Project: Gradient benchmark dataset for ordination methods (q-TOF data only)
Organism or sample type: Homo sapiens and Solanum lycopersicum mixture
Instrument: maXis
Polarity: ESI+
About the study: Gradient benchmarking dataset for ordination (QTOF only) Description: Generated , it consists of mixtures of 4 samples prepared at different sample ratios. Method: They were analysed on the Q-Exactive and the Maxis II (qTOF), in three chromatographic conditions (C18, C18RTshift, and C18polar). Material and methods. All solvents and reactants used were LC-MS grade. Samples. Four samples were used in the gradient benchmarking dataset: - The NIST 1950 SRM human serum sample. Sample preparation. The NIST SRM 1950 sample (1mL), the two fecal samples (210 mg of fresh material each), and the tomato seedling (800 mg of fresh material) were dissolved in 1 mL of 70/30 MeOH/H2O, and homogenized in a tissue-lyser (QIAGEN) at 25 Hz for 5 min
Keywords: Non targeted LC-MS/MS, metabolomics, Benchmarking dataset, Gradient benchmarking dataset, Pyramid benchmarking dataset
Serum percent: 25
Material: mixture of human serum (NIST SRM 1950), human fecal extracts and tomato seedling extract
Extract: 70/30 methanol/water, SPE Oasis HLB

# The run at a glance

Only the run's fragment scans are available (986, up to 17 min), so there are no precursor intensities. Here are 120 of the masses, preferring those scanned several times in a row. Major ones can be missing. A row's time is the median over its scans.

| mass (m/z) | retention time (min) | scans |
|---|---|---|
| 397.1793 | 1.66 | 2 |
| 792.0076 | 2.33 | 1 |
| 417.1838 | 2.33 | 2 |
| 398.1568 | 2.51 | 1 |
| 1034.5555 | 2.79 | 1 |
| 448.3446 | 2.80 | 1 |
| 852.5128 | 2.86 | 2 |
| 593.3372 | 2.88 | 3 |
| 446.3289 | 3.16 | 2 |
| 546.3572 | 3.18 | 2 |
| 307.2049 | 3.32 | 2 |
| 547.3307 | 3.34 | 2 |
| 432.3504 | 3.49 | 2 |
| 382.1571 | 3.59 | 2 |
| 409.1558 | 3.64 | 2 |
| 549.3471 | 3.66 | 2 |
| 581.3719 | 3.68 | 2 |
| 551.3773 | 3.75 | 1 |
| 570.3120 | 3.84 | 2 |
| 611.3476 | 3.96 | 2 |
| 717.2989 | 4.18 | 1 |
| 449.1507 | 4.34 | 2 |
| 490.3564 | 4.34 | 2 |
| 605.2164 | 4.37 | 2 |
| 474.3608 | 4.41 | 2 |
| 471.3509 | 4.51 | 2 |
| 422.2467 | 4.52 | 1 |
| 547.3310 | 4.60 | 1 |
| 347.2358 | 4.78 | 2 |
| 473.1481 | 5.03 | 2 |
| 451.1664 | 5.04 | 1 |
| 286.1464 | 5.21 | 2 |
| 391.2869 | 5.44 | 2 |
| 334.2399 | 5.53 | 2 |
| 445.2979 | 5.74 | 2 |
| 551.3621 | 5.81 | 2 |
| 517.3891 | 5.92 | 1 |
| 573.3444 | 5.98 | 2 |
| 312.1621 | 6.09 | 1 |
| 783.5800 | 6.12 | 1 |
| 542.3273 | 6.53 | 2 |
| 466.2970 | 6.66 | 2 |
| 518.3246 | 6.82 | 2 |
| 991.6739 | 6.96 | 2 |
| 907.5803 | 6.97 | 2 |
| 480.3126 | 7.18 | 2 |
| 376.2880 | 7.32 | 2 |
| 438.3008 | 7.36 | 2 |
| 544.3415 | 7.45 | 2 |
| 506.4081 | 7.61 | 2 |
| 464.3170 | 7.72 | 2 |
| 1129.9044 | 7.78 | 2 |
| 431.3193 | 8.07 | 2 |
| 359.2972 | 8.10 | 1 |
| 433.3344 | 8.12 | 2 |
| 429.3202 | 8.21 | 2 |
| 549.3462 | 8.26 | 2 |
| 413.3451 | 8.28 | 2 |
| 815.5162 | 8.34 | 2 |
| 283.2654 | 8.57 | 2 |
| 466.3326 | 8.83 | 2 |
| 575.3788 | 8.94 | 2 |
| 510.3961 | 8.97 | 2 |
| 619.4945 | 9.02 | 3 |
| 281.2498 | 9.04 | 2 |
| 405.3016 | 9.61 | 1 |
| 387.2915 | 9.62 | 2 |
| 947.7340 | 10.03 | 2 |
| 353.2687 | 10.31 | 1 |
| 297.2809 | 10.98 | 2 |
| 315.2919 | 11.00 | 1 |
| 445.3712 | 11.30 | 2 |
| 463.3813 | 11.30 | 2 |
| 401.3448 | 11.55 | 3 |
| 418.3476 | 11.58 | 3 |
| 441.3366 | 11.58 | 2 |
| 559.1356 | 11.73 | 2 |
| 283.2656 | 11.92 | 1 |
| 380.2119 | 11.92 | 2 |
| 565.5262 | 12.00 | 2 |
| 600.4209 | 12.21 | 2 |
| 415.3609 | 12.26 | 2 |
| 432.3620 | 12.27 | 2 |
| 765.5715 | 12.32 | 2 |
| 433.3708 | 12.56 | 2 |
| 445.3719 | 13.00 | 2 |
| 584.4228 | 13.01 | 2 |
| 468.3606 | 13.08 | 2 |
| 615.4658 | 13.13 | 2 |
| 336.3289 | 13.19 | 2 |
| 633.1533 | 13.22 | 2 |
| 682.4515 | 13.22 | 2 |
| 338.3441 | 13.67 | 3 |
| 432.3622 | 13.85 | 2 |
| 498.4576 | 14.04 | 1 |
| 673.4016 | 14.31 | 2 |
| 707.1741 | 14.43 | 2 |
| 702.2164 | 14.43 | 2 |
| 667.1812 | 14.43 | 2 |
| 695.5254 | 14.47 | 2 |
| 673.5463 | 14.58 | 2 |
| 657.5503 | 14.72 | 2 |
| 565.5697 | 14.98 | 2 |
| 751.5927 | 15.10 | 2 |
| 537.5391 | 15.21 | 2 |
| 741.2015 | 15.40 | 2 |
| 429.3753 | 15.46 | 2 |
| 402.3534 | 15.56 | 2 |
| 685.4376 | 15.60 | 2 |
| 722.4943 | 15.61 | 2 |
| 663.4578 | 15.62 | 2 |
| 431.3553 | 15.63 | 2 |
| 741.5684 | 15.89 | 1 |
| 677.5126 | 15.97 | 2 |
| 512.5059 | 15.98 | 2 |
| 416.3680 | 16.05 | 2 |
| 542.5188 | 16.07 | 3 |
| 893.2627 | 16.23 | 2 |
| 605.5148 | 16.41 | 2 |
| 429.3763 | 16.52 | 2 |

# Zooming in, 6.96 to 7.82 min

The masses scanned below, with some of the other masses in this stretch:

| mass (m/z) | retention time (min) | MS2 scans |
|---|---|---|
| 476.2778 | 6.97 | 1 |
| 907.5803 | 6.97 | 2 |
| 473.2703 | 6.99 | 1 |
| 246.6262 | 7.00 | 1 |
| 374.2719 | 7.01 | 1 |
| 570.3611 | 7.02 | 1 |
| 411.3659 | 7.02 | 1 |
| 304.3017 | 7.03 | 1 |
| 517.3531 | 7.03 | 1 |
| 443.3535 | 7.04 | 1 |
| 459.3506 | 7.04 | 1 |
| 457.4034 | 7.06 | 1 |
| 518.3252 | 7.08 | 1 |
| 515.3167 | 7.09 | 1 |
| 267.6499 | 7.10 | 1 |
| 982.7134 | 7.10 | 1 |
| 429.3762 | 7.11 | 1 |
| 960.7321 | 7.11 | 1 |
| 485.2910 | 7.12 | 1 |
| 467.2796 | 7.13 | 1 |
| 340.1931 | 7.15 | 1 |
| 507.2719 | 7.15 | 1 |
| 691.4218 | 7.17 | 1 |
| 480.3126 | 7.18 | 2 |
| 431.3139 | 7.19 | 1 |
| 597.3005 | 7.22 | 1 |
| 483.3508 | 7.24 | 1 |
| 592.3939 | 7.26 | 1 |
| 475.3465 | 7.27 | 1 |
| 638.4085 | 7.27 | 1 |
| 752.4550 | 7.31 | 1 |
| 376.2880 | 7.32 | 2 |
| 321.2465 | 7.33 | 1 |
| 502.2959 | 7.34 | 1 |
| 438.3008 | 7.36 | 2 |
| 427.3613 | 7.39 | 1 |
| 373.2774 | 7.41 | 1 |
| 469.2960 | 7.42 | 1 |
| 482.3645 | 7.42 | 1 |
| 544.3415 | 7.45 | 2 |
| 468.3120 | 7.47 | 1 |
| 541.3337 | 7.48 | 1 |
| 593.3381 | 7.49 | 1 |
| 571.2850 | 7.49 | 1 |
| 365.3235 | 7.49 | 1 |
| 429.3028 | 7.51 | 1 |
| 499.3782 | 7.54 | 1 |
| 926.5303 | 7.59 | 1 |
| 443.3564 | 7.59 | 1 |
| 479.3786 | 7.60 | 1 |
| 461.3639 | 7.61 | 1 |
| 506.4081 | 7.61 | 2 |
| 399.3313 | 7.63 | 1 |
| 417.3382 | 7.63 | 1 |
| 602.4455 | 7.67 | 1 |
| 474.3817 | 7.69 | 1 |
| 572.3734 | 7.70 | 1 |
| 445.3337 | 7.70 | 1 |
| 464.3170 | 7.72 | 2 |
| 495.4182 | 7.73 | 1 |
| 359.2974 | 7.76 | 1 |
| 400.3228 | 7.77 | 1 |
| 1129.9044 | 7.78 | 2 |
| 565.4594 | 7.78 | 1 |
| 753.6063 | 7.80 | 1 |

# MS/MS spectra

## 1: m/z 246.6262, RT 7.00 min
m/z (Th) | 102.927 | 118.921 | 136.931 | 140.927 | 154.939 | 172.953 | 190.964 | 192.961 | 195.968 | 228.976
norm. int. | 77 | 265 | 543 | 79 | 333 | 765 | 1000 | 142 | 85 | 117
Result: Likely inorganic or metal-containing ion.

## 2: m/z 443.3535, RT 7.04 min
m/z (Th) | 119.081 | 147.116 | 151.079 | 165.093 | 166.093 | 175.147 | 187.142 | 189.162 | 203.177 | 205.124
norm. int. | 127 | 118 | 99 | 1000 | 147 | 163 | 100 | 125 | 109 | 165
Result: Tentative composition C29H47O3+. This scan alone may not settle the call. Some main peaks are unassigned, so the spectrum may be mixed.

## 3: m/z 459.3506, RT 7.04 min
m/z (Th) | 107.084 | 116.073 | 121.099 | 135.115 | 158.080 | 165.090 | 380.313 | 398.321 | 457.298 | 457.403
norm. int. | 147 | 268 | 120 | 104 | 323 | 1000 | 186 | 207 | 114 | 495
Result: Composition C29H47O4+; not identified further. Some main peaks are unassigned, so the spectrum may be mixed.

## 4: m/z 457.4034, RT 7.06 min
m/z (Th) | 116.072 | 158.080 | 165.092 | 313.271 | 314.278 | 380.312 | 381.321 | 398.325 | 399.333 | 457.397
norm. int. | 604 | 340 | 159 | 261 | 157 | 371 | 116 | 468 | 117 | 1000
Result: Precursor loses C3H9N to 398.325. By mass alone: 165.092 C10H13O2+.

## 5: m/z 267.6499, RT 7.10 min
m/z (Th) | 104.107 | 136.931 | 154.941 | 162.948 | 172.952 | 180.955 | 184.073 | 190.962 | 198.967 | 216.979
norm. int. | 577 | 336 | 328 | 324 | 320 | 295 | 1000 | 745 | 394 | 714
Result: Likely inorganic or metal-containing ion. This scan alone may not settle the call.

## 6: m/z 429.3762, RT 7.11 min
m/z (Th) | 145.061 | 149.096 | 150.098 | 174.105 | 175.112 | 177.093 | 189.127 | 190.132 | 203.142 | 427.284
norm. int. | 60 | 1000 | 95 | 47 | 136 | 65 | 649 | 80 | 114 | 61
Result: Composition C29H49O2+; not identified further. This scan alone may not settle the call.

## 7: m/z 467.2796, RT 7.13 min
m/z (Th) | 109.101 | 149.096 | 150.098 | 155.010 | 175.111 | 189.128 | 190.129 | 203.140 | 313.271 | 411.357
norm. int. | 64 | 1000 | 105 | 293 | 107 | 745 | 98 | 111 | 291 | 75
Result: Tentative composition C22H44O8P+. Another ion of the same compound would help confirm this.

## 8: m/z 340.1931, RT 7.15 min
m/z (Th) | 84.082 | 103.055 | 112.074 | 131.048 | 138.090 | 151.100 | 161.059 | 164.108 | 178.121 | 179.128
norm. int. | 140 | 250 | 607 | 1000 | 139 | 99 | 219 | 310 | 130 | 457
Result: Composition C21H26NO3+; not identified further. This scan alone may not settle the call.

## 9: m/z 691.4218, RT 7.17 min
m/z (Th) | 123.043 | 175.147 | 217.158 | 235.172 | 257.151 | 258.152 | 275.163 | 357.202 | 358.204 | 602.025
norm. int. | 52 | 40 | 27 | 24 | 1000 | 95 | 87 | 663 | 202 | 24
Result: Assigned product ions: 357.202 C20H30NaO4+, 275.163 C15H24NaO3+, 257.151 C15H22NaO2+. Tentative composition C40H60NaO8+. Likely class: Prenol lipids.

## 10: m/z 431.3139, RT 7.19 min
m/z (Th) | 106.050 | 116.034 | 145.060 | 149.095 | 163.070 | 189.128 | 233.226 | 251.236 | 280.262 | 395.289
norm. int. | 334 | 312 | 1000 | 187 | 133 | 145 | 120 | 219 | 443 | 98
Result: Peaks explained: 280.262 C18H34NO+, 145.060 C5H9N2O3+, 106.050 C3H8NO3+. [M+H]+ of C22H42N2O6; a weak lead is N-3-hydroxy-13-methyl-hexadecanoyl glycyl-serine, CC(C)CCCCCCCCCCCC(O)CC(=O)NCC(=O)NC(CO)C(=O)O or something close to it.

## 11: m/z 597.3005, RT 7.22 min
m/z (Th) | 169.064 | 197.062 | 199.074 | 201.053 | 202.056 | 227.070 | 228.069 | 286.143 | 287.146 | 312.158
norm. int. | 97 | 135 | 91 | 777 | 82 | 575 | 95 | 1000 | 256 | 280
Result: Ion C36H41N2O6+, likely [M+H]+ of C36H40N2O6; structure open. This scan alone may not settle the call.
Chance of each structure for C36H40N2O6 [M+H]+: O=C(C1C=CC(C=Cc2ccc3c(c2)OCO3)C(C=Cc2ccc3c(c2)OCO3)C1C(=O)N1CCCCC1)N1CCCCC1, p=0.07; Pipercyclobutanamide B, O=C(C=CC1C(C=CC=Cc2ccc3c(c2)OCO3)C(C(=O)N2CCCCC2)C1c1ccc2c(c1)OCO2)N1CCCCC1, p=0.04; O=C(C=CC1C(C=Cc2ccc3c(c2)OCO3)C(C=Cc2ccc3c(c2)OCO3)C1C(=O)N1CCCCC1)N1CCCCC1, p=0.04; O=C(C=CC1C(C=Cc2ccc3c(c2)OCO3)C(C=CC(=O)N2CCCCC2)C1c1ccc2c(c1)OCO2)N1CCCCC1 (in silico), p=0.03; none of these, p=0.82

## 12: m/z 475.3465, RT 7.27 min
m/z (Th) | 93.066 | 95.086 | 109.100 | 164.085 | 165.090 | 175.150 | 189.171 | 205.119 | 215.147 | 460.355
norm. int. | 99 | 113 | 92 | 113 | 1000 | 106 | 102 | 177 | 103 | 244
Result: Tentative composition C29H47O5+. This scan alone may not settle the call.

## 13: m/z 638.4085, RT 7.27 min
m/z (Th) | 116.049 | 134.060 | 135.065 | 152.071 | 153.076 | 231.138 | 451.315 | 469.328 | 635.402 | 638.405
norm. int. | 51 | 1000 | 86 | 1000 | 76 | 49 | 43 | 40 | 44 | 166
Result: Assigned product ions: 231.138 C15H19O2+, 152.071 C8H10NO2+, 134.060 C8H8NO+, 116.049 C8H6N+. [M+H]+ of C38H55NO7; a weak lead is CNc1ccccc1C(=O)OC1CC2(C)C(O)CC3(C)C(C(=O)CC4C5(C)CCC(O)C(C)(CO)C5CCC43C)C2CC1(C)C=O or something close to it.
Chance of each structure for C38H55NO7 [M+H]+: CNc1ccccc1C(=O)OC1CC2(C)C(O)CC3(C)C(C(=O)CC4C5(C)CCC(O)C(C)(CO)C5CCC43C)C2CC1(C)C=O, p=0.26; CNc1ccccc1C(=O)OC1CC2(C)C(O)CC3(C)C4(C)CCC5C(C)(CO)C(O)CCC5(C)C4CC4OC43C2CC1(C)C=O, p=0.18; none of these, p=0.56

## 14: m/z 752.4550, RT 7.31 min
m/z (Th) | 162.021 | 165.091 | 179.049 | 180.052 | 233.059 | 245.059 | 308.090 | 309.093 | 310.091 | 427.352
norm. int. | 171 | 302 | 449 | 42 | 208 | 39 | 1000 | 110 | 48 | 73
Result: Ion C39H66N3O9S+, likely [M+H]+ of C39H65N3O9S; structure open.

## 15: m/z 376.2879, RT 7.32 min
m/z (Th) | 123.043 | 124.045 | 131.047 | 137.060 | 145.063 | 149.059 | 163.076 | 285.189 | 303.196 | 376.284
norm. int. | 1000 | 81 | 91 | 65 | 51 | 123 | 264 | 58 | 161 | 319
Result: Tentative composition C23H38NO3+. This scan alone may not settle the call.

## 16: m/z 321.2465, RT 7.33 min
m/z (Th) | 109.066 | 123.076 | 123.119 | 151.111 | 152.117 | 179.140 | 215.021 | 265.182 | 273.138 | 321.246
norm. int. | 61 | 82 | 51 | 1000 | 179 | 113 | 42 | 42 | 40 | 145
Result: Ion C20H33O3+, likely [M+H]+ of C20H32O3; structure open. This scan alone may not settle the call.
Chance of each structure for C20H32O3 [M+H]+: 11-(3,4-dimethyl-5-propylfuran-2-yl)undec-10-enoic acid, CCCc1oc(C=CCCCCCCCCC(=O)O)c(C)c1C, p=0.48; none of these, p=0.52

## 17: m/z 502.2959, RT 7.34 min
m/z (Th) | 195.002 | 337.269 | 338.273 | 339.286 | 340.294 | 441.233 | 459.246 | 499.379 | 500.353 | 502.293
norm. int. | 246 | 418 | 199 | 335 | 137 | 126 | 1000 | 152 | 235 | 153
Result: Fragments: 459.246 C21H41NaO7P+, 339.286 C19H40NaO3+, 195.002 C3H9NaO6P+. Tentative composition C23H46NNaO7P+. Likely class: Glycerophospholipids.

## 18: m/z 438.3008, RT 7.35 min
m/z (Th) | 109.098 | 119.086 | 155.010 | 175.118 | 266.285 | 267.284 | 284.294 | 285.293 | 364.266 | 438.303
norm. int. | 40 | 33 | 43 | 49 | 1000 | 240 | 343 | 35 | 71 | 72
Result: A weak lead: LPE O-16:1, C21H44NO6P, [M+H]+. This scan alone may not settle the call.

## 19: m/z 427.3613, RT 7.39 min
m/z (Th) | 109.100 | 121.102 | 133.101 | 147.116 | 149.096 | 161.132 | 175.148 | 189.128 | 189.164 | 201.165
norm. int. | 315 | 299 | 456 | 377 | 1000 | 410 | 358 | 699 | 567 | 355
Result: Fragment formulas: 189.164 C14H21+, 189.128 C13H17O+, 149.096 C10H13O+, 133.101 C10H13+. Ion C29H47O2+, likely [M+H]+ of C29H46O2; structure open.

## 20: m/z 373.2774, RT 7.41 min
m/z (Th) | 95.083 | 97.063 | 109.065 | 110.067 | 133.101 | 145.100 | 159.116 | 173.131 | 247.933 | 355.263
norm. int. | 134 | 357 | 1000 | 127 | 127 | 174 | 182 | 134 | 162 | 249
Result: Precursor loses H2O to 355.263. Fragment formulas: 355.263 C24H35O2+, 159.116 C12H15+, 109.065 C7H9O+. Tentative composition C24H37O3+. Likely class: Steroids and steroid derivatives.

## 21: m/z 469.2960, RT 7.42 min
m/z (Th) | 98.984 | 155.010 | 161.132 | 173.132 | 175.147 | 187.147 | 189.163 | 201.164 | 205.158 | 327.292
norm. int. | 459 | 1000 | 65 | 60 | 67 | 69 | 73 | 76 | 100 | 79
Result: Peaks explained: 201.164 C15H21+, 155.010 C3H8O5P+, 98.984 H4O4P+. A weak lead: LPG O-16:1, C22H45O8P, [M+H]+.

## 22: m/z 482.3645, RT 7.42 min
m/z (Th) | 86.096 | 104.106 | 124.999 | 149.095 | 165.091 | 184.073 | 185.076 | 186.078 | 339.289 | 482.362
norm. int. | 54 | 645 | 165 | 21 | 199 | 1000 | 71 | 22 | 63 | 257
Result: Fragment formulas: 184.073 C5H15NO4P+, 165.091 C10H13O2+, 104.106 C5H14NO+. A weak lead: LPC O-16:0, C24H52NO6P, [M+H]+.

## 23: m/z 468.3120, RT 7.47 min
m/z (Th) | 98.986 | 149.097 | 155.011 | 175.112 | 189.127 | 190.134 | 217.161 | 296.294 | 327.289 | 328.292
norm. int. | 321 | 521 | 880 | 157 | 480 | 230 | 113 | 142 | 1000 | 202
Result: Precursor loses C2H8NO4P to 327.289. Composition C22H47NO7P+; not identified further. This scan alone may not settle the call.

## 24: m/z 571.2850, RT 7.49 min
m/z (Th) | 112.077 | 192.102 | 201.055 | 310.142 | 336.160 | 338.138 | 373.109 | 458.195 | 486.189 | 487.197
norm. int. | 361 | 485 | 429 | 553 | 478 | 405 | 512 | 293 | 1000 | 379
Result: Assigned ions: 373.109 C23H17O5+, 338.138 C20H20NO4+, 336.160 C21H22NO3+, 201.055 C12H9O3+, 192.102 C11H14NO2+, 112.077 C6H10NO+. Composition C34H39N2O6+; not identified further. Likely class: Benzodioxoles.

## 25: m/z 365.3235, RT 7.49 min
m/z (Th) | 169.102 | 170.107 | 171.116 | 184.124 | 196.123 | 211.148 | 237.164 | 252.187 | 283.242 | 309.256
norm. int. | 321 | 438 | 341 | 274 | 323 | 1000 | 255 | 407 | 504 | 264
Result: Assigned ions: 283.242 C21H31+, 211.148 C16H19+, 171.116 C13H15+, 169.102 C13H13+. Tentative composition C27H41+.
Chance of each structure: Cc1cc2c(c3c1C(C(C)CCCC(C)C)CC3)CCC1CC(O)CCC21C as [M+H-H2O]+, p=0.09; Cc1c2c(cc3c1CCC1(C)C3CCC1C(C)CCCC(C)C)C=CCC2 as [M+H]+, p=0.05; none of these, p=0.86

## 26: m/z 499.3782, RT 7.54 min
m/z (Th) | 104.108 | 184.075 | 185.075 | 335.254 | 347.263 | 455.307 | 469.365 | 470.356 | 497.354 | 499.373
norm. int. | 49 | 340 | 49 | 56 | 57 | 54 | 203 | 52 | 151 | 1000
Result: Precursor loses CH2O to 469.365.

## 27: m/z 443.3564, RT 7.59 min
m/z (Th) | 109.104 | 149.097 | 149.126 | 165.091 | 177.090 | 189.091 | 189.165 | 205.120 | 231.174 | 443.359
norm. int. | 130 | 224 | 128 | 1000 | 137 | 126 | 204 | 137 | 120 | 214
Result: Fragment formulas: 165.091 C10H13O2+, 149.097 C10H13O+. Tentative composition C29H47O3+.
Chance of each structure for C29H46O3 [M+H]+: CC(C)=CCCC(C)=CCCC(C)=CCCC(C)(O)CCc1c(C)c(O)c(C)c(C)c1O, p=0.05; CCC(C)=CCCC(C)=CCCC(C)=CCC(C)(O)CCc1c(C)c(O)c(C)c(C)c1O, p=0.03; CC(C)=CCCC(C)=CCCC(C)=CCCC(C)(O)CCc1c(C)c(C)c(O)c(O)c1C, p=0.03; none of these, p=0.89

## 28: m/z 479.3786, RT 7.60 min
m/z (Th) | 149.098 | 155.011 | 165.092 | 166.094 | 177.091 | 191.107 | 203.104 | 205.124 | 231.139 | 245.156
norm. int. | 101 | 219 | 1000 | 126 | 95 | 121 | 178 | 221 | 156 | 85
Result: Ion C29H51O5+, likely [M+H]+ of C29H50O5; structure open. This scan alone may not settle the call.
Chance of each structure for C29H50O5 [M+H]+: Cc1c(C)c2c(c(C)c1O)CCC(C)(CCCC(C)CCCC(C)(O)CCC(O)C(C)(C)O)O2, p=0.24; Cc1c(C)c2c(c(C)c1O)CCC(C)(CCCC(CO)CCCC(CO)CCCC(C)CO)O2, p=0.08; CCC(O)C(O)CCC(C)(O)CCCC(C)CCCC1(C)CCc2c(C)c(O)c(C)c(C)c2O1, p=0.06; none of these, p=0.62

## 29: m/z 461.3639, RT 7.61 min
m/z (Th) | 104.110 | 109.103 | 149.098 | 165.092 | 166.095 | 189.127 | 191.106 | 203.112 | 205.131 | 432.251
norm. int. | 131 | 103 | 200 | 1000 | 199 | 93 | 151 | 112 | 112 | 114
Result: Ion C29H49O4+, likely [M+H]+ of C29H48O4; structure open. This scan alone may not settle the call.

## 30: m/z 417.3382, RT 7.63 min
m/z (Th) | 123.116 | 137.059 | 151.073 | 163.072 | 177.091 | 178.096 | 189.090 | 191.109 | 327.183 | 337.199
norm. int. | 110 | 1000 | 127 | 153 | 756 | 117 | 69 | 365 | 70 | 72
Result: Fragment formulas: 189.090 C12H13O2+, 177.091 C11H13O2+, 137.059 C8H9O2+, 123.116 C9H15+. Ion C27H45O3+, likely [M+H]+ of C27H44O3; structure open.

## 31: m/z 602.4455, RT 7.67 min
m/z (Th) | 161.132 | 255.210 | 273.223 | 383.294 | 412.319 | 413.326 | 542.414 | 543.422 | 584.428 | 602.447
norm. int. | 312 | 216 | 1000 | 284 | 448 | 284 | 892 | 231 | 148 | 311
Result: By mass alone: 161.132 C12H17+.

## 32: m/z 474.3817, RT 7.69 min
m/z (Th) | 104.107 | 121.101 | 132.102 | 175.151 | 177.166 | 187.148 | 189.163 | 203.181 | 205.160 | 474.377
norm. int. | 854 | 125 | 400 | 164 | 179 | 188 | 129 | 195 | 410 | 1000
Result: Tentative composition C26H52NO6+. This scan alone may not settle the call.

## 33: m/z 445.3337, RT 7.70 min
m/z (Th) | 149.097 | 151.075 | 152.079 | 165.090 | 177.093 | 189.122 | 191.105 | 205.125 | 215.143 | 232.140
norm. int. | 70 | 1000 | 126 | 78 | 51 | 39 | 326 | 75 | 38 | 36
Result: Tentative composition C28H45O4+. This scan alone may not settle the call.

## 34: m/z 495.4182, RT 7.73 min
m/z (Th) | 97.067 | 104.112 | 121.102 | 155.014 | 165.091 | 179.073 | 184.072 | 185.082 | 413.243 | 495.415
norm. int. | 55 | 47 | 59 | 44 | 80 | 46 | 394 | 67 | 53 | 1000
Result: By mass alone: 121.102 C9H13+.

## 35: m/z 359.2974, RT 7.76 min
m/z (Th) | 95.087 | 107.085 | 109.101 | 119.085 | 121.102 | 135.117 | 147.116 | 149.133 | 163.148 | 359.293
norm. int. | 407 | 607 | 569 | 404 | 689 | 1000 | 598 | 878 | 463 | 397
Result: Assigned product ions: 149.133 C11H17+, 135.117 C10H15+, 121.102 C9H13+. [M+H-H2O]+ of C24H40O3; a weak lead is Lithocholic acid, CC(CCC(=O)O)C1CCC2C3CCC4CC(O)CCC4(C)C3CCC12C or something close to it.
Chance of each structure for C24H40O3 [M+H-H2O]+: Lithocholic acid, CC(CCC(=O)O)C1CCC2C3CCC4CC(O)CCC4(C)C3CCC12C, p=0.47; CC(CCC(=O)O)C1CCC2C3CCC4CCCC(O)C4(C)C3CCC12C, p=0.04; CC(CCC1CCC2C3CCC4CC(O)CCC4(C)C3CCC12C)C(=O)O, p=0.03; none of these, p=0.46

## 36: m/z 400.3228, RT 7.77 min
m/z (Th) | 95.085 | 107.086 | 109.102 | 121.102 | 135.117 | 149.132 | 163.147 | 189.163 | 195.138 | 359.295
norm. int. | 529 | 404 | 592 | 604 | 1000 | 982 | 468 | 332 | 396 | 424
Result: Composition C26H42NO2+; not identified further. Likely class: Steroids and steroid derivatives. This scan alone may not settle the call.

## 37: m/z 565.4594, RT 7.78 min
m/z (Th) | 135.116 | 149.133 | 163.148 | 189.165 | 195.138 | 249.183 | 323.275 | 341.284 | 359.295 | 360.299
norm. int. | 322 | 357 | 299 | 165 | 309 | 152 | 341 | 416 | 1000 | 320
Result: By mass alone: 163.148 C12H19+, 149.133 C11H17+, 135.116 C10H15+.

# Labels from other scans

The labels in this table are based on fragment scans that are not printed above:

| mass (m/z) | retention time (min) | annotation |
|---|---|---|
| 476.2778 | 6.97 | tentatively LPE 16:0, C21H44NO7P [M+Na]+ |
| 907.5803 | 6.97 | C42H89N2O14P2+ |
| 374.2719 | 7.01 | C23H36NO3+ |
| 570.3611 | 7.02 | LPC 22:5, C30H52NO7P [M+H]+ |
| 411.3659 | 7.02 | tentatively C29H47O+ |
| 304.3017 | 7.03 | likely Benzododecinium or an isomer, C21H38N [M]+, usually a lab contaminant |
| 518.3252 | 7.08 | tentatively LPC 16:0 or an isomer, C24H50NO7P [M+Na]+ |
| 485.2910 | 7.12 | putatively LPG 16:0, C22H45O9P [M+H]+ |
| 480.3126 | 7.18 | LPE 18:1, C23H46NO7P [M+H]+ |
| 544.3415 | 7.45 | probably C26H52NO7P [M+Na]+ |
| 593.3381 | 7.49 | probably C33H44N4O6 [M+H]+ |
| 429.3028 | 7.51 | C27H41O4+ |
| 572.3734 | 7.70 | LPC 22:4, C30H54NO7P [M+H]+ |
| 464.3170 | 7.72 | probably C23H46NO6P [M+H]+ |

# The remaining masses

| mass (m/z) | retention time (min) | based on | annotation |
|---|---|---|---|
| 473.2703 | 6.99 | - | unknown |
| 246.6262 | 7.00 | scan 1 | probably an inorganic or metal-containing ion |
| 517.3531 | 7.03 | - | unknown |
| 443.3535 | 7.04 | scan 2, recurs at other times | tentatively C29H47O3+ (the spectrum may be mixed) (perhaps background, or a peak's tail) |
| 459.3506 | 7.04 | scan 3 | probably C29H47O4+ (the spectrum may be mixed) |
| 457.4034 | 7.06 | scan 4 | unknown |
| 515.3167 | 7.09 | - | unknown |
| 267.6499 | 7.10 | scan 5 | probably an inorganic or metal-containing ion |
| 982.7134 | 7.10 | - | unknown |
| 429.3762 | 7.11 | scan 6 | probably C29H49O2+ |
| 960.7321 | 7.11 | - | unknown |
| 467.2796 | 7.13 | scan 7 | tentatively C22H44O8P+ |
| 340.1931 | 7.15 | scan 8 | probably C21H26NO3+ |
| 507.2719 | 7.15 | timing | probably [M+Na]+ of the molecule that gives 485.2910 (putatively LPG 16:0) |
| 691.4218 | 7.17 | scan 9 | tentatively C40H60NaO8+ |
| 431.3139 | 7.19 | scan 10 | tentatively N-3-hydroxy-13-methyl-hexadecanoyl glycyl-serine or an isomer, C22H42N2O6 [M+H]+ |
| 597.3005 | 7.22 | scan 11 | probably C36H40N2O6 [M+H]+ |
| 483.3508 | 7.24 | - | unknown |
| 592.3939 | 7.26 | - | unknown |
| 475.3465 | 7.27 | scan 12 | tentatively C29H47O5+ |
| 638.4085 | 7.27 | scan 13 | tentatively CNc1ccccc1C(=O)OC1CC2(C)C(O)CC3(C)C(C(=O)CC4C5(C)CCC(O)C(C)(CO)C5CCC43C)C2CC1(C)C=O or an isomer, C38H55NO7 [M+H]+ |
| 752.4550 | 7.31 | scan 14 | probably C39H65N3O9S [M+H]+ |
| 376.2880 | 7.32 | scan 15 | tentatively C23H38NO3+ |
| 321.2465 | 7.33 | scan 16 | probably C20H32O3 [M+H]+ |
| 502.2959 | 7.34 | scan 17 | tentatively C23H46NNaO7P+ |
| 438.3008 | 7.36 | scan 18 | tentatively LPE O-16:1, C21H44NO6P [M+H]+ |
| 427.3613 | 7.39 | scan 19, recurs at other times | probably C29H46O2 [M+H]+ (perhaps background, or a peak's tail) |
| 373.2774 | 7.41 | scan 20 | tentatively C24H37O3+ |
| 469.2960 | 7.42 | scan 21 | tentatively LPG O-16:1, C22H45O8P [M+H]+ |
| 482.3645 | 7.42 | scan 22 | tentatively LPC O-16:0, C24H52NO6P [M+H]+ |
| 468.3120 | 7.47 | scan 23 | probably C22H47NO7P+ |
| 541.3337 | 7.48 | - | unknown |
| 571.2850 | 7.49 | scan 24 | C34H39N2O6+ |
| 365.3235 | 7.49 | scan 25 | tentatively C27H41+ |
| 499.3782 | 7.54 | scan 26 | unknown |
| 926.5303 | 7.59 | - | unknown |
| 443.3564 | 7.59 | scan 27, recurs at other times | tentatively C29H47O3+ (perhaps background, or a peak's tail) |
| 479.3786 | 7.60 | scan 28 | probably C29H50O5 [M+H]+ |
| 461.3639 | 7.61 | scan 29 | probably C29H48O4 [M+H]+ |
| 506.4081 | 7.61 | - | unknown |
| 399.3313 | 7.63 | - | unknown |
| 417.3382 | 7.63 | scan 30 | probably C27H44O3 [M+H]+ |
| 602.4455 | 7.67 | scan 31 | unknown |
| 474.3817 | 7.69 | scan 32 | tentatively C26H52NO6+ |
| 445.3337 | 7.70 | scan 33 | tentatively C28H45O4+ |
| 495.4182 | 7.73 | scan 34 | unknown |
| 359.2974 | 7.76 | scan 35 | tentatively Lithocholic acid or an isomer, C24H40O3 [M+H-H2O]+ |
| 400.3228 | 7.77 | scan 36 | probably C26H42NO2+ |
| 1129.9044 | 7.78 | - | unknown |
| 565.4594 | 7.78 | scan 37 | unknown |
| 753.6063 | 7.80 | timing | probably [2M+H]+ of the molecule that gives 359.2974 (tentatively Lithocholic acid or an isomer) |

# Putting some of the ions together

- At 7.12 min, 2 masses probably come from one molecule, putatively LPG 16:0 (C22H45O9P): 485.2910 [M+H]+ and 507.2719 [M+Na]+.
- At 7.76 min, 2 masses probably come from one molecule, tentatively Lithocholic acid or an isomer (C24H40O3): 359.2974 [M+H-H2O]+ and 753.6063 [2M+H]+.